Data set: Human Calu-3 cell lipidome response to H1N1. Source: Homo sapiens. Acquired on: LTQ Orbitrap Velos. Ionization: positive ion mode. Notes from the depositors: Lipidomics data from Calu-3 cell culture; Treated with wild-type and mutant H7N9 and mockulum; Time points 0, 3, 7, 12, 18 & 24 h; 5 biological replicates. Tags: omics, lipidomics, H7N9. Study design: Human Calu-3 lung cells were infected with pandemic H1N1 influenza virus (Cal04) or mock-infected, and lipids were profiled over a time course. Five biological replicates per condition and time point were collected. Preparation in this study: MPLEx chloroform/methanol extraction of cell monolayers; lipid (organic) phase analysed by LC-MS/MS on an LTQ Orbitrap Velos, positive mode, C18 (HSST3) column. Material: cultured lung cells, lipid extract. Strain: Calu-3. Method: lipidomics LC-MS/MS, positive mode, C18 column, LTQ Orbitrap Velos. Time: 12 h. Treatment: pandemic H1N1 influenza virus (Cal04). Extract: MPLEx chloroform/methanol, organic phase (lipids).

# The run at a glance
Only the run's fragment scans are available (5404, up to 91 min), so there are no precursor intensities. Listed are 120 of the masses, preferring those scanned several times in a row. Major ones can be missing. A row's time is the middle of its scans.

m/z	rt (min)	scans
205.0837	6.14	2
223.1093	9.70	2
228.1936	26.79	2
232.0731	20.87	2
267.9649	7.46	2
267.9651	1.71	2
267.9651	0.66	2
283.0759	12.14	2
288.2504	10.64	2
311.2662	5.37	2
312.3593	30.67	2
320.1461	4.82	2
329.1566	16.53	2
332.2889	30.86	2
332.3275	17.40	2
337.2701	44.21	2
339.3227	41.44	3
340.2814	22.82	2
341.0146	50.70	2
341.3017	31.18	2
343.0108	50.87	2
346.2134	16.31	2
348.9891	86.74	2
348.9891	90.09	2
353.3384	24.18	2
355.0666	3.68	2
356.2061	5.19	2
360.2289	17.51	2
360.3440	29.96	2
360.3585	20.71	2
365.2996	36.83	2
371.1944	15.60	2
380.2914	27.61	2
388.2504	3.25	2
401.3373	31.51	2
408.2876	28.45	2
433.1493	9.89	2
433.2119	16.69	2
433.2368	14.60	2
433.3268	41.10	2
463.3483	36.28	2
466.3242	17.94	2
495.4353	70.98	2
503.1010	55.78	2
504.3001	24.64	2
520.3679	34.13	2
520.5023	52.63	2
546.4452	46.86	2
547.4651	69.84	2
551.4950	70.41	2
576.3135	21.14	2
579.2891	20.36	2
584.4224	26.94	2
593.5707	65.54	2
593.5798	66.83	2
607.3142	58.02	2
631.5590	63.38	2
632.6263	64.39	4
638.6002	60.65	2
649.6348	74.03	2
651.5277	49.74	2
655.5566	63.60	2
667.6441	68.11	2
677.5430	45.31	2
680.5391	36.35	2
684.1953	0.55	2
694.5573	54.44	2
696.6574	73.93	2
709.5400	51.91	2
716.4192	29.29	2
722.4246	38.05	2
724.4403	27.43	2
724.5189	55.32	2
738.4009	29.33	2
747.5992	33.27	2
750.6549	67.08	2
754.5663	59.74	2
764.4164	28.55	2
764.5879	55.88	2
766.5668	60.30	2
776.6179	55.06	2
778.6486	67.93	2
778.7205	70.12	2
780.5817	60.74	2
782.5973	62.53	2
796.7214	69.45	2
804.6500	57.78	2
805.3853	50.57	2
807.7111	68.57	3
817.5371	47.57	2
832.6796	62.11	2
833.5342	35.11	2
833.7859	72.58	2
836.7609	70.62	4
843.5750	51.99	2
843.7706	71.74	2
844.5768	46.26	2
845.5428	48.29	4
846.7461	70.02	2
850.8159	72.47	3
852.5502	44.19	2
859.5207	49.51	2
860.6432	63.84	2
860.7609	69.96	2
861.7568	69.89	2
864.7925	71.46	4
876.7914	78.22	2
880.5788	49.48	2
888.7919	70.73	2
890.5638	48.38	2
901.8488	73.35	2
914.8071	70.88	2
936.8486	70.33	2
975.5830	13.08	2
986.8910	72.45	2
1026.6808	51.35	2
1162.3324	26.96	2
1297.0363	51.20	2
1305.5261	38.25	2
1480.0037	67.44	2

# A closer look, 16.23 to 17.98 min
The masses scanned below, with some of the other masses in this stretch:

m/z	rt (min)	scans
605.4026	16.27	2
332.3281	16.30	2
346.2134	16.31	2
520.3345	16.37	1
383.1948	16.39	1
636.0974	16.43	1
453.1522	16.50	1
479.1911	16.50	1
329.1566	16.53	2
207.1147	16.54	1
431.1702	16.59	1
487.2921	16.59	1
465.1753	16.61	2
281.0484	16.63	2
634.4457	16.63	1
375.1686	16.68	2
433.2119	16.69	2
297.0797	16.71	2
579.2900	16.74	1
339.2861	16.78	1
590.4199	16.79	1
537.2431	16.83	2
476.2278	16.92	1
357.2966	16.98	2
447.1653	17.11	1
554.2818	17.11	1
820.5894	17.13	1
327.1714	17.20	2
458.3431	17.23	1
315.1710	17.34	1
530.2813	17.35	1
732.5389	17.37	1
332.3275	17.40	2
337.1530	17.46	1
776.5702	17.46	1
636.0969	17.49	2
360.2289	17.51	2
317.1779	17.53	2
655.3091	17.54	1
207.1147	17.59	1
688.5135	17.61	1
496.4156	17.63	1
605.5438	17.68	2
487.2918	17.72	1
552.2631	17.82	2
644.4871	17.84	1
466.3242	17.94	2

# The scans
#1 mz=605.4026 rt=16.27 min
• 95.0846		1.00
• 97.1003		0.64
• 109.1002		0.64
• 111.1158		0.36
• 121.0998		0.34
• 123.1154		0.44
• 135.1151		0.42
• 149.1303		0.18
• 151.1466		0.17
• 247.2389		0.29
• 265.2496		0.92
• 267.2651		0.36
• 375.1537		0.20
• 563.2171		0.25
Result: Fragments with one fitting formula: 151.1466 C11H19+, 135.1151 C10H15+, 123.1154 C9H15+, 121.0998 C9H13+, 111.1158 C8H15+, 109.1002 C8H13+, 97.1003 C7H13+, 95.0846 C7H11+. Ranked ion formulas (unconfirmed): C32H61O8S+ 0.33.

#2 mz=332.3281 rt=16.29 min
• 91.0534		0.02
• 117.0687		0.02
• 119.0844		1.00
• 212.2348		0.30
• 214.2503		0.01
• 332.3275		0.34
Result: The ion is C23H42N+.
Peak assignments:
332.3275 precursor
212.2348 C14H30N+
119.0844 C9H11+

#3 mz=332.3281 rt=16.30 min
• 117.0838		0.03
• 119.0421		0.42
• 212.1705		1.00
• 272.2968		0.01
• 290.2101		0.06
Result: The ion is C23H42N+. This scan alone may not settle the call. Some main peaks are unassigned, so the spectrum may be mixed.

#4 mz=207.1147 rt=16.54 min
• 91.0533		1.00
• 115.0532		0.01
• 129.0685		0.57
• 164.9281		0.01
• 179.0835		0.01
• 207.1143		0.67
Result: The ion is C16H15+.
Peak assignments:
207.1143 precursor
129.0685 C10H9+
91.0533 C7H7+

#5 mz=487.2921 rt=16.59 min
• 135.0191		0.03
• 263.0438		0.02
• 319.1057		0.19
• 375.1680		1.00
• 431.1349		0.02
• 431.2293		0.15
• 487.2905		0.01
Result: Ion C29H44O4P+, likely [M+H]+ of C29H43O4P; structure open.
Ranked candidates for C29H43O4P [M+H]+:
48% CC(C)(C)c1cc2c(c(C(C)(C)C)c1)OP(=O)(O)Oc1c(cc(C(C)(C)C)cc1C(C)(C)C)C2
4% CC(C)(C)c1ccc2c(C(C)(C)C)c1Cc1c(C(C)(C)C)ccc(c1C(C)(C)C)OP(=O)(O)O2
4% COP1(=O)Oc2c(cc(C(C)(C)C)cc2C(C)(C)C)-c2cc(C(C)(C)C)cc(C(C)(C)C)c2O1
4% CC(C)(C)c1cc2c(c(C(C)(C)C)c1)Cc1c(cc(C(C)(C)C)cc1C(C)(C)C)OP(=O)(O)O2
40% not listed
Peak assignments:
487.2905 precursor
431.2293 C25H36O4P+
375.1680 C21H28O4P+
319.1057 C17H20O4P+

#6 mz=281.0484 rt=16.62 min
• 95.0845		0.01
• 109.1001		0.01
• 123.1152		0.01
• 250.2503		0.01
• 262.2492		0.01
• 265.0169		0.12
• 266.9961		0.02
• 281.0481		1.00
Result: Fragments with one fitting formula: 95.0845 C7H11+.

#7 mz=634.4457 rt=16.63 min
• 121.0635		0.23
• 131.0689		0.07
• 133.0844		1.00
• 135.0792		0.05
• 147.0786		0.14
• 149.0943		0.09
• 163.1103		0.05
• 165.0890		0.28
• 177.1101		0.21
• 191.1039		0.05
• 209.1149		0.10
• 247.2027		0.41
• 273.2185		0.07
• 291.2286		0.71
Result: [M+NH4]+ of C33H60O10: Nonoxynol-9, CCCCCCCCCc1ccc(OCCOCCOCCOCCOCCOCCOCCOCCOCCO)cc1, or an isomer much like it.
Ranked candidates for C33H60O10 [M+NH4]+:
33% Nonoxynol-9, CCCCCCCCCc1ccc(OCCOCCOCCOCCOCCOCCOCCOCCOCCO)cc1
6% CCC(C)CC(C)(CC)c1ccc(OCCOCCOCCOCCOCCOCCOCCOCCOCCO)cc1
5% CCC(C)CCC(CC)c1ccc(OCCOCCOCCOCCOCCOCCOCCOCCOCCO)cc1
4% CCCCCCC(C)(C)c1ccc(OCCOCCOCCOCCOCCOCCOCCOCCOCCO)cc1
52% not listed
Peak assignments:
291.2286 C19H31O2+
273.2185 C19H29O+
247.2027 C17H27O+
209.1149 C12H17O3+
191.1039 C12H15O2+
177.1101 C8H17O4+
165.0890 C10H13O2+
163.1103 C11H15O+
149.0943 C10H13O+
147.0786 C10H11O+
135.0792 C9H11O+
133.0844 C6H13O3+
131.0689 C6H11O3+
121.0635 C8H9O+

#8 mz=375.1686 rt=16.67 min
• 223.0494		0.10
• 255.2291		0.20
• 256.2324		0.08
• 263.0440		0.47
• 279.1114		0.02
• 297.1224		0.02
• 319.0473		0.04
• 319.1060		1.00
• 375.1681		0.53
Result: Precursor loses C4H8 to 319.1060. Ranked ion formulas (unconfirmed): C21H28O4P+ 0.54; C22H28ClO3+ 0.14. Top candidate: [M+H]+ of C21H27O4P. Under C21H28O4P+: assigned ions: 319.1060 C17H20O4P+, 263.0440 C13H12O4P+, 223.0494 C11H12O3P+.

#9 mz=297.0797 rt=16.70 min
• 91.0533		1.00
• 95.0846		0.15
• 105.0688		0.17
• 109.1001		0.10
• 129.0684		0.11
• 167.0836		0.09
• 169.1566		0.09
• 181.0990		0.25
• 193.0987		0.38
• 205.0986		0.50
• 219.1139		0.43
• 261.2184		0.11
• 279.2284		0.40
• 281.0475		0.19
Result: Fragments with one fitting formula: 109.1001 C8H13+, 105.0688 C8H9+, 95.0846 C7H11+, 91.0533 C7H7+. Possible markers: 91.0533 (benzyl or tropylium).

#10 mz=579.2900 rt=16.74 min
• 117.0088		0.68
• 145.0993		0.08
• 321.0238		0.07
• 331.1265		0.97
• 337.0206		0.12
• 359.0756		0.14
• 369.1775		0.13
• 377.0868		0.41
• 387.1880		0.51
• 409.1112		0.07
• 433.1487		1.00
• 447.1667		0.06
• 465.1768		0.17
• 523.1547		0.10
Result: Fragments with one fitting formula: 145.0993 C11H13+.

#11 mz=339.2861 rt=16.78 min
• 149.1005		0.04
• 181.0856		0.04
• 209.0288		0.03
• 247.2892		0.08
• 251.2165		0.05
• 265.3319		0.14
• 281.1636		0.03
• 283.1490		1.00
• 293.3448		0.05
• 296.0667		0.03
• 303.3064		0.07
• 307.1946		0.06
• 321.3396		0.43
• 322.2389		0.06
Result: The ion is C21H39O3+. This scan alone may not settle the call. Some main peaks are unassigned, so the spectrum may be mixed.

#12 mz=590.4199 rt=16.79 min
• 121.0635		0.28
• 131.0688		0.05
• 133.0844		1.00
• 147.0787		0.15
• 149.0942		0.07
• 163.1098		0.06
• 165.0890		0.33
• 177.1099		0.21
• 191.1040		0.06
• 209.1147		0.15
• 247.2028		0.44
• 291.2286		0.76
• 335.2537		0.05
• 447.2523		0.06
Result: [M+NH4]+ of C31H56O9; a weak lead is CCCCCCCCCc1ccc(OCCOCCOCCOCCOCCOCCOCCOCCO)cc1 or something close to it.
Ranked candidates for C31H56O9 [M+NH4]+:
32% CCCCCCCCCc1ccc(OCCOCCOCCOCCOCCOCCOCCOCCO)cc1
6% CCCCCCC(C)(C)c1ccc(OCCOCCOCCOCCOCCOCCOCCOCCO)cc1
4% CCC(C)CCC(CC)c1ccc(OCCOCCOCCOCCOCCOCCOCCOCCO)cc1
4% CCCCC(CCCC)c1ccc(OCCOCCOCCOCCOCCOCCOCCOCCO)cc1
3% CCCCCC(C)(CC)c1ccc(OCCOCCOCCOCCOCCOCCOCCOCCO)cc1
51% not listed
Peak assignments:
291.2286 C19H31O2+
247.2028 C17H27O+
209.1147 C12H17O3+
191.1040 C12H15O2+
165.0890 C10H13O2+
163.1098 C11H15O+
149.0942 C10H13O+
147.0787 C10H11O+
131.0688 C6H11O3+
121.0635 C8H9O+

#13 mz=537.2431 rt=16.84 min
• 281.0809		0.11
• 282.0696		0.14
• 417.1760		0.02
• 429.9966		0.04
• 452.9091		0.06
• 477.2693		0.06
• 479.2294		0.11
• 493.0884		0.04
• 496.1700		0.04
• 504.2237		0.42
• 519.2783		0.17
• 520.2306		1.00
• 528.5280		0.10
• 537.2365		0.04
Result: Reads as siloxane background ion. This scan alone may not settle the call.

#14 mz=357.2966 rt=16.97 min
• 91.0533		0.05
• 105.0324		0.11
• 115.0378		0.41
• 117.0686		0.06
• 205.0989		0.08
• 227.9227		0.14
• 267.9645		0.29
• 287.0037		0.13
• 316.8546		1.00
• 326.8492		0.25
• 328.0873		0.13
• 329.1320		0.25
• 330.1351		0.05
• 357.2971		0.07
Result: Best ion formula, uncertain: C21H41O4+. Some main peaks are unassigned, so the spectrum may be mixed.

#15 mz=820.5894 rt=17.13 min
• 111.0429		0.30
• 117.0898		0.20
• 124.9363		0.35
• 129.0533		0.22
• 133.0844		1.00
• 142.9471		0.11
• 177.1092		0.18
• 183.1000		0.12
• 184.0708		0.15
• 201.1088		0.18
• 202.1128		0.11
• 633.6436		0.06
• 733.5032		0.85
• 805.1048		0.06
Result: Fragments with one fitting formula: 133.0844 C6H13O3+, 129.0533 C6H9O3+, 117.0898 C6H13O2+, 111.0429 C6H7O2+. Possible markers: 133.0844 (polyethylene glycol unit).

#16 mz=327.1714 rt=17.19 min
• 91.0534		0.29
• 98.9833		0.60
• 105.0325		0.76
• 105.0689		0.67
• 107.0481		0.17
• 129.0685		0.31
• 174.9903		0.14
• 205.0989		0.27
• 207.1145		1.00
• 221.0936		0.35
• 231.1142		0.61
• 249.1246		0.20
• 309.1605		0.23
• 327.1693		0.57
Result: Best ion formula, uncertain: C24H23O+.
Peak assignments:
327.1693 precursor
309.1605 C24H21+
249.1246 C18H17O+
231.1142 C18H15+
221.0936 C16H13O+
207.1145 C16H15+
205.0989 C16H13+
129.0685 C10H9+
107.0481 C7H7O+
105.0689 C8H9+
105.0325 C7H5O+
91.0534 C7H7+

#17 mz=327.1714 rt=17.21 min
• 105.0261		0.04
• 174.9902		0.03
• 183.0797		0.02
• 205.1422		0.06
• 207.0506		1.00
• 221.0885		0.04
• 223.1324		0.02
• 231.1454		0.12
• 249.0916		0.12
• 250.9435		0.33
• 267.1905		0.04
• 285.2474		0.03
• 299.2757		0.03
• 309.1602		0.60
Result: Best ion formula, uncertain: C24H23O+. This scan alone may not settle the call. Some main peaks are unassigned, so the spectrum may be mixed.

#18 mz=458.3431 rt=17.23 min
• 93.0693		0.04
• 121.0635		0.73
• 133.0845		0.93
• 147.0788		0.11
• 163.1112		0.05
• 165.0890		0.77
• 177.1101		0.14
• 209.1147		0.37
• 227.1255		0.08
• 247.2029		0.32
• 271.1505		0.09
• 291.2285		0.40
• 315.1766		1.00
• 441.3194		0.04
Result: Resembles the [M+NH4]+ spectrum of MG 18:3 (m/z 370.2952); the precursor differs by +C4H8O2. Formula C25H44O6, [M+NH4]+. The link is tentative.
Peak assignments:
315.1766 C16H27O6+
271.1505 C14H23O5+
247.2029 C17H27O+
227.1255 C12H19O4+
209.1147 C12H17O3+
165.0890 C10H13O2+
147.0788 C10H11O+
121.0635 C8H9O+
93.0693 C7H9+

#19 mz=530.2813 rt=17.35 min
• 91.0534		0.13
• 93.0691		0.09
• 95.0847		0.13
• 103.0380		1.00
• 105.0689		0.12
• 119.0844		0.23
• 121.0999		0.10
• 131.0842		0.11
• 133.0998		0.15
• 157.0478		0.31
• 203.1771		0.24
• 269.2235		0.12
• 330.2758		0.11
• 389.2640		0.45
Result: Ion C26H45NO8P+, likely [M+H]+ of C26H44NO8P; structure open. Likely class: Glycerophospholipids.
Ranked candidates for C26H44NO8P [M+H]+:
7% CCCCCC=CCC=CCC=CCC=CCCCC(=O)OCC(COP(=O)(O)OCCN)OC=O (in silico)
6% CCCCCC=CCC=CCC=CCC=CCCCC(=O)OC(COC=O)COP(=O)(O)OCCN (in silico)
87% not listed
Peak assignments:
389.2640 C24H37O4+
330.2758 C22H36NO+
269.2235 C20H29+
203.1771 C15H23+
157.0478 C7H9O4+
133.0998 C10H13+
131.0842 C10H11+
121.0999 C9H13+
119.0844 C9H11+
105.0689 C8H9+
103.0380 C4H7O3+
95.0847 C7H11+
93.0691 C7H9+
91.0534 C7H7+

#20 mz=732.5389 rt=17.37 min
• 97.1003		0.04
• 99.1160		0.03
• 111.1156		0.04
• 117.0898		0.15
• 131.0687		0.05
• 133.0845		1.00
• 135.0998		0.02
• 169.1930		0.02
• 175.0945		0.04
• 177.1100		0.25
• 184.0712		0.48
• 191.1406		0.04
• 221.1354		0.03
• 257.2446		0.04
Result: Ranked ion formulas (unconfirmed): C40H80NO6P2+ 0.70. Under C40H80NO6P2+: assigned product ions: 131.0687 C6H11O3+, 117.0898 C6H13O2+.

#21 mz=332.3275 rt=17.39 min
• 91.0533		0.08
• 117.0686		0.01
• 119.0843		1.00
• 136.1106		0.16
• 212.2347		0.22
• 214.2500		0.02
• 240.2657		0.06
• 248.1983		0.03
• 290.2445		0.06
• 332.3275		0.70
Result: The ion is C23H42N+.
Peak assignments:
332.3275 precursor
240.2657 C16H34N+
212.2347 C14H30N+
136.1106 C9H14N+
119.0843 C9H11+
91.0533 C7H7+

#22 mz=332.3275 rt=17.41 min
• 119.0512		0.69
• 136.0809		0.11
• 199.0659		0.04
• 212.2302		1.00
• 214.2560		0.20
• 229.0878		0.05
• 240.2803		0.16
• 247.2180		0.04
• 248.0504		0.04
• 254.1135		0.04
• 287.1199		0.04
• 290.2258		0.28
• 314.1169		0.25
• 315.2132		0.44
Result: The ion is C23H42N+. This scan alone may not settle the call. Some main peaks are unassigned, so the spectrum may be mixed.

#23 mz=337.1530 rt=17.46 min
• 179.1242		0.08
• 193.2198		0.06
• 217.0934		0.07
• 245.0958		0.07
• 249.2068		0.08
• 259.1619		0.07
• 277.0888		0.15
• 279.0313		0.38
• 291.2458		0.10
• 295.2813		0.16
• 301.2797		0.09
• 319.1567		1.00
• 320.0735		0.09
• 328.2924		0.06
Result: Best ion formula, uncertain: C23H22NaO+. Another ion of the same compound would help confirm this. Some main peaks are unassigned, so the spectrum may be mixed.

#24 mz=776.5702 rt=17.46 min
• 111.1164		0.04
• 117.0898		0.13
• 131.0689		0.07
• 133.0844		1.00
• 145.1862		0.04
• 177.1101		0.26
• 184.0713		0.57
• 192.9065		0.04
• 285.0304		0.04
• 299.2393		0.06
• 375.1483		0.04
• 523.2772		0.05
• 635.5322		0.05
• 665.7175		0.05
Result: Fragments with one fitting formula: 133.0844 C6H13O3+, 131.0689 C6H11O3+, 117.0898 C6H13O2+. Possible markers: 133.0844 (polyethylene glycol unit).

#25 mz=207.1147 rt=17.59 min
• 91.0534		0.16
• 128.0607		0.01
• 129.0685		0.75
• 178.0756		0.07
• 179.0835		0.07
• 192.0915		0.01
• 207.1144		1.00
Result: The ion is C16H15+.
Peak assignments:
207.1144 precursor
179.0835 C14H11+
129.0685 C10H9+
91.0534 C7H7+

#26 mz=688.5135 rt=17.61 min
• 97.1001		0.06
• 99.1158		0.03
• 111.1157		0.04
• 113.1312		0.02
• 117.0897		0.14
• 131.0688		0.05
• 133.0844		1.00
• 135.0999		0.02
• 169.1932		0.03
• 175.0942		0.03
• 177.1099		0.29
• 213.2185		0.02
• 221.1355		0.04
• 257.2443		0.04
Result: [M+NH4]+ of C34H70O12; a weak lead is CCCCCCCCCCCCOCCOCCOCCOCCOCCOCCOCCOCCOCCOCCOCCO or something close to it. Likely class: Organooxygen compounds.
Peak assignments:
257.2443 C16H33O2+
177.1099 C8H17O4+
133.0844 C6H13O3+
131.0688 C6H11O3+
117.0897 C6H13O2+
97.1001 C7H13+

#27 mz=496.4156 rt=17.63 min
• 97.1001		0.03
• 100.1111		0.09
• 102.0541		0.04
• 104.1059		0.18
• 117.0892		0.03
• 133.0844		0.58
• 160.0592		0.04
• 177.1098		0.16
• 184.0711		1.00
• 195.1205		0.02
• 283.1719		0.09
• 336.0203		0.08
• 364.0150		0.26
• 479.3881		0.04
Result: Fragments with one fitting formula: 133.0844 C6H13O3+, 104.1059 C5H14NO+, 100.1111 C6H14N+. Possible markers: 133.0844 (polyethylene glycol unit), 104.1059 (choline).

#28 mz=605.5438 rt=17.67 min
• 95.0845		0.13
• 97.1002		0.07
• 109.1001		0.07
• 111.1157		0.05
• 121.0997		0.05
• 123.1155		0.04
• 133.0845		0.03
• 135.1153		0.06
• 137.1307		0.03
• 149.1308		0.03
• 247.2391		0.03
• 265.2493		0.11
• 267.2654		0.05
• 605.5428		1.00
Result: Ion C39H73O4+, likely [M+H-H2O]+ of C39H74O5; structure open.
Peak assignments:
605.5428 precursor
267.2654 C18H35O+
265.2493 C18H33O+
247.2391 C18H31+
149.1308 C11H17+
137.1307 C10H17+
135.1153 C10H15+
123.1155 C9H15+
121.0997 C9H13+
111.1157 C8H15+
109.1001 C8H13+
97.1002 C7H13+
95.0845 C7H11+

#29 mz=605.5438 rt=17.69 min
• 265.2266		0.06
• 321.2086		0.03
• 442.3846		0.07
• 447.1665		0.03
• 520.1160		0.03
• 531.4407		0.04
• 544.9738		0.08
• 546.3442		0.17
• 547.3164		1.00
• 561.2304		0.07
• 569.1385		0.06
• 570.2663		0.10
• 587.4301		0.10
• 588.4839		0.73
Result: The ion is C39H73O4+. This scan alone may not settle the call. Some main peaks are unassigned, so the spectrum may be mixed.

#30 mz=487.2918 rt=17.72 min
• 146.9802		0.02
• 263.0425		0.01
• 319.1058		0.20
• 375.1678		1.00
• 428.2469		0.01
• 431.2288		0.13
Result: Ion C29H44O4P+, likely [M+H]+ of C29H43O4P; structure open.
Ranked candidates for C29H43O4P [M+H]+:
48% CC(C)(C)c1cc2c(c(C(C)(C)C)c1)OP(=O)(O)Oc1c(cc(C(C)(C)C)cc1C(C)(C)C)C2
4% CC(C)(C)c1ccc2c(C(C)(C)C)c1Cc1c(C(C)(C)C)ccc(c1C(C)(C)C)OP(=O)(O)O2
4% COP1(=O)Oc2c(cc(C(C)(C)C)cc2C(C)(C)C)-c2cc(C(C)(C)C)cc(C(C)(C)C)c2O1
4% CC(C)(C)c1cc2c(c(C(C)(C)C)c1)Cc1c(cc(C(C)(C)C)cc1C(C)(C)C)OP(=O)(O)O2
40% not listed
Peak assignments:
431.2288 C25H36O4P+
375.1678 C21H28O4P+
319.1058 C17H20O4P+

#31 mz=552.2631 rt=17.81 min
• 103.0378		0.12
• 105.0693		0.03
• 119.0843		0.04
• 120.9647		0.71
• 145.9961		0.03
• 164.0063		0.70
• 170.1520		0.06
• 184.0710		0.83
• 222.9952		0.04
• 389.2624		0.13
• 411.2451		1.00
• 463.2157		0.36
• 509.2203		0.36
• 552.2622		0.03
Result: The ion is C26H44NNaO8P+. Likely class: Glycerophospholipids.
Peak assignments:
552.2622 precursor
463.2157 C23H37NaO6P+
411.2451 C24H36NaO4+
389.2624 C22H38NaO4+
222.9952 C4H9NaO7P+
170.1520 C10H20NO+
164.0063 C2H8NNaO4P+
119.0843 C9H11+
103.0378 C4H7O3+

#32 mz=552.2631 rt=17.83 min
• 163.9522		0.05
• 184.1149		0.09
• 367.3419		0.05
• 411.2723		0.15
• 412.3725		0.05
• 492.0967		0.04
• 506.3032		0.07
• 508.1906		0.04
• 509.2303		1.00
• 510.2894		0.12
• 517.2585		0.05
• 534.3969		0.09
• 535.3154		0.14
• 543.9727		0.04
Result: The ion is C26H44NNaO8P+. This scan alone may not settle the call.

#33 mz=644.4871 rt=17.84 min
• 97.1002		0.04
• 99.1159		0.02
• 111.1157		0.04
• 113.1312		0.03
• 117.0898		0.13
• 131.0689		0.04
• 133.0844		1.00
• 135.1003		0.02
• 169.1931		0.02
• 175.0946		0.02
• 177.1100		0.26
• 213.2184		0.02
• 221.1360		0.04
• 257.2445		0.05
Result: [M+NH4]+ of C32H66O11; a weak lead is CCCCCCCCCCCCOCCOCCOCCOCCOCCOCCOCCOCCOCCOCCO or something close to it.
Peak assignments:
257.2445 C16H33O2+
177.1100 C8H17O4+
133.0844 C6H13O3+
131.0689 C6H11O3+
117.0898 C6H13O2+
97.1002 C7H13+

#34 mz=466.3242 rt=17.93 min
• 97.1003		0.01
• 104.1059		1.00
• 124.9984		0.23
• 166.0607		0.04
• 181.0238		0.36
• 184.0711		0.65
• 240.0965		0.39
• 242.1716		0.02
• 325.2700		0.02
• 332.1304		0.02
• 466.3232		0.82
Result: Ion C23H49NO6P+, likely [M+H]+ of C23H48NO6P; structure open.
Peak assignments:
466.3232 precursor
240.0965 C8H19NO5P+
184.0711 C5H15NO4P+
181.0238 C5H10O5P+
166.0607 C5H13NO3P+
124.9984 C2H6O4P+
104.1059 C5H14NO+

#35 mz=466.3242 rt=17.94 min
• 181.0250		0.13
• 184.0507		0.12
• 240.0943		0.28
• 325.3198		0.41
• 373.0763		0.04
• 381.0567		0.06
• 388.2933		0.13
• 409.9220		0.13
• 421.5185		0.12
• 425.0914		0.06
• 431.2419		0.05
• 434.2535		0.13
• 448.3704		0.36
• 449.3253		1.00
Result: The ion is C23H49NO6P+. This scan alone may not settle the call.

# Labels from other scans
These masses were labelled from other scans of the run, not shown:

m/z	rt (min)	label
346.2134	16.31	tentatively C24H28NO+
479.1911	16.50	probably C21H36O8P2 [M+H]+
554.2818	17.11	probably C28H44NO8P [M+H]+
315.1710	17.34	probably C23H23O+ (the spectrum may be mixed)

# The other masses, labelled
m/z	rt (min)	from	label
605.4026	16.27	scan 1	unlabelled
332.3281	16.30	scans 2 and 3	C23H42N+
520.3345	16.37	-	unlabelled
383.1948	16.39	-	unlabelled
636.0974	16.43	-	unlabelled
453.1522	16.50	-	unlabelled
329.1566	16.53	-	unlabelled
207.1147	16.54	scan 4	C16H15+
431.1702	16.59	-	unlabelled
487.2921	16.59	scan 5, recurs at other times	probably C29H43O4P [M+H]+ (perhaps background, or a peak's tail)
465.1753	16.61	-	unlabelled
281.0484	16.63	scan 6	unlabelled
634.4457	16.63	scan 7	Nonoxynol-9 or an isomer, C33H60O10 [M+NH4]+, usually a lab contaminant
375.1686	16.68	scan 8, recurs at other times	unlabelled (perhaps background, or a peak's tail)
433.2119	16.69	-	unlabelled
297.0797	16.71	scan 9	unlabelled
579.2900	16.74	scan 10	unlabelled
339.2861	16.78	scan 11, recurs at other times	probably C21H39O3+ (the spectrum may be mixed) (perhaps background, or a peak's tail)
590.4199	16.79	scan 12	tentatively CCCCCCCCCc1ccc(OCCOCCOCCOCCOCCOCCOCCOCCO)cc1 or an isomer, C31H56O9 [M+NH4]+, usually a lab contaminant
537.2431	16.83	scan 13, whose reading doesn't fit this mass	unlabelled
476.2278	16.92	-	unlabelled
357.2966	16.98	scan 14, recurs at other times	tentatively C21H41O4+ (the spectrum may be mixed) (perhaps background, or a peak's tail)
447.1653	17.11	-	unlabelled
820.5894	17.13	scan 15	unlabelled
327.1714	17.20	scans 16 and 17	tentatively C24H23O+
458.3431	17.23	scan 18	probably C25H44O6 [M+NH4]+
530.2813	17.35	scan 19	probably C26H44NO8P [M+H]+
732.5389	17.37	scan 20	unlabelled
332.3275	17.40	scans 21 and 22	C23H42N+
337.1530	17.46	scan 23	tentatively C23H22NaO+ (the spectrum may be mixed)
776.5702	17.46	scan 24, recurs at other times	unlabelled (perhaps background, or a peak's tail)
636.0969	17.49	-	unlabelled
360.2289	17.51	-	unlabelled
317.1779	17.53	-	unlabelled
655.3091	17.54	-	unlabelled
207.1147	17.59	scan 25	C16H15+
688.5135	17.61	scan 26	tentatively CCCCCCCCCCCCOCCOCCOCCOCCOCCOCCOCCOCCOCCOCCOCCO or an isomer, C34H70O12 [M+NH4]+, usually a lab contaminant
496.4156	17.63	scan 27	unlabelled
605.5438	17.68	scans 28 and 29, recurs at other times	probably C39H74O5 [M+H-H2O]+ (perhaps background, or a peak's tail)
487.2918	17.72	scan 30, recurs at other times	probably C29H43O4P [M+H]+ (perhaps background, or a peak's tail)
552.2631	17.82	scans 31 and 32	C26H44NNaO8P+
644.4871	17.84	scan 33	tentatively CCCCCCCCCCCCOCCOCCOCCOCCOCCOCCOCCOCCOCCOCCO or an isomer, C32H66O11 [M+NH4]+, usually a lab contaminant
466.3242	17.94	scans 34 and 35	probably C23H48NO6P [M+H]+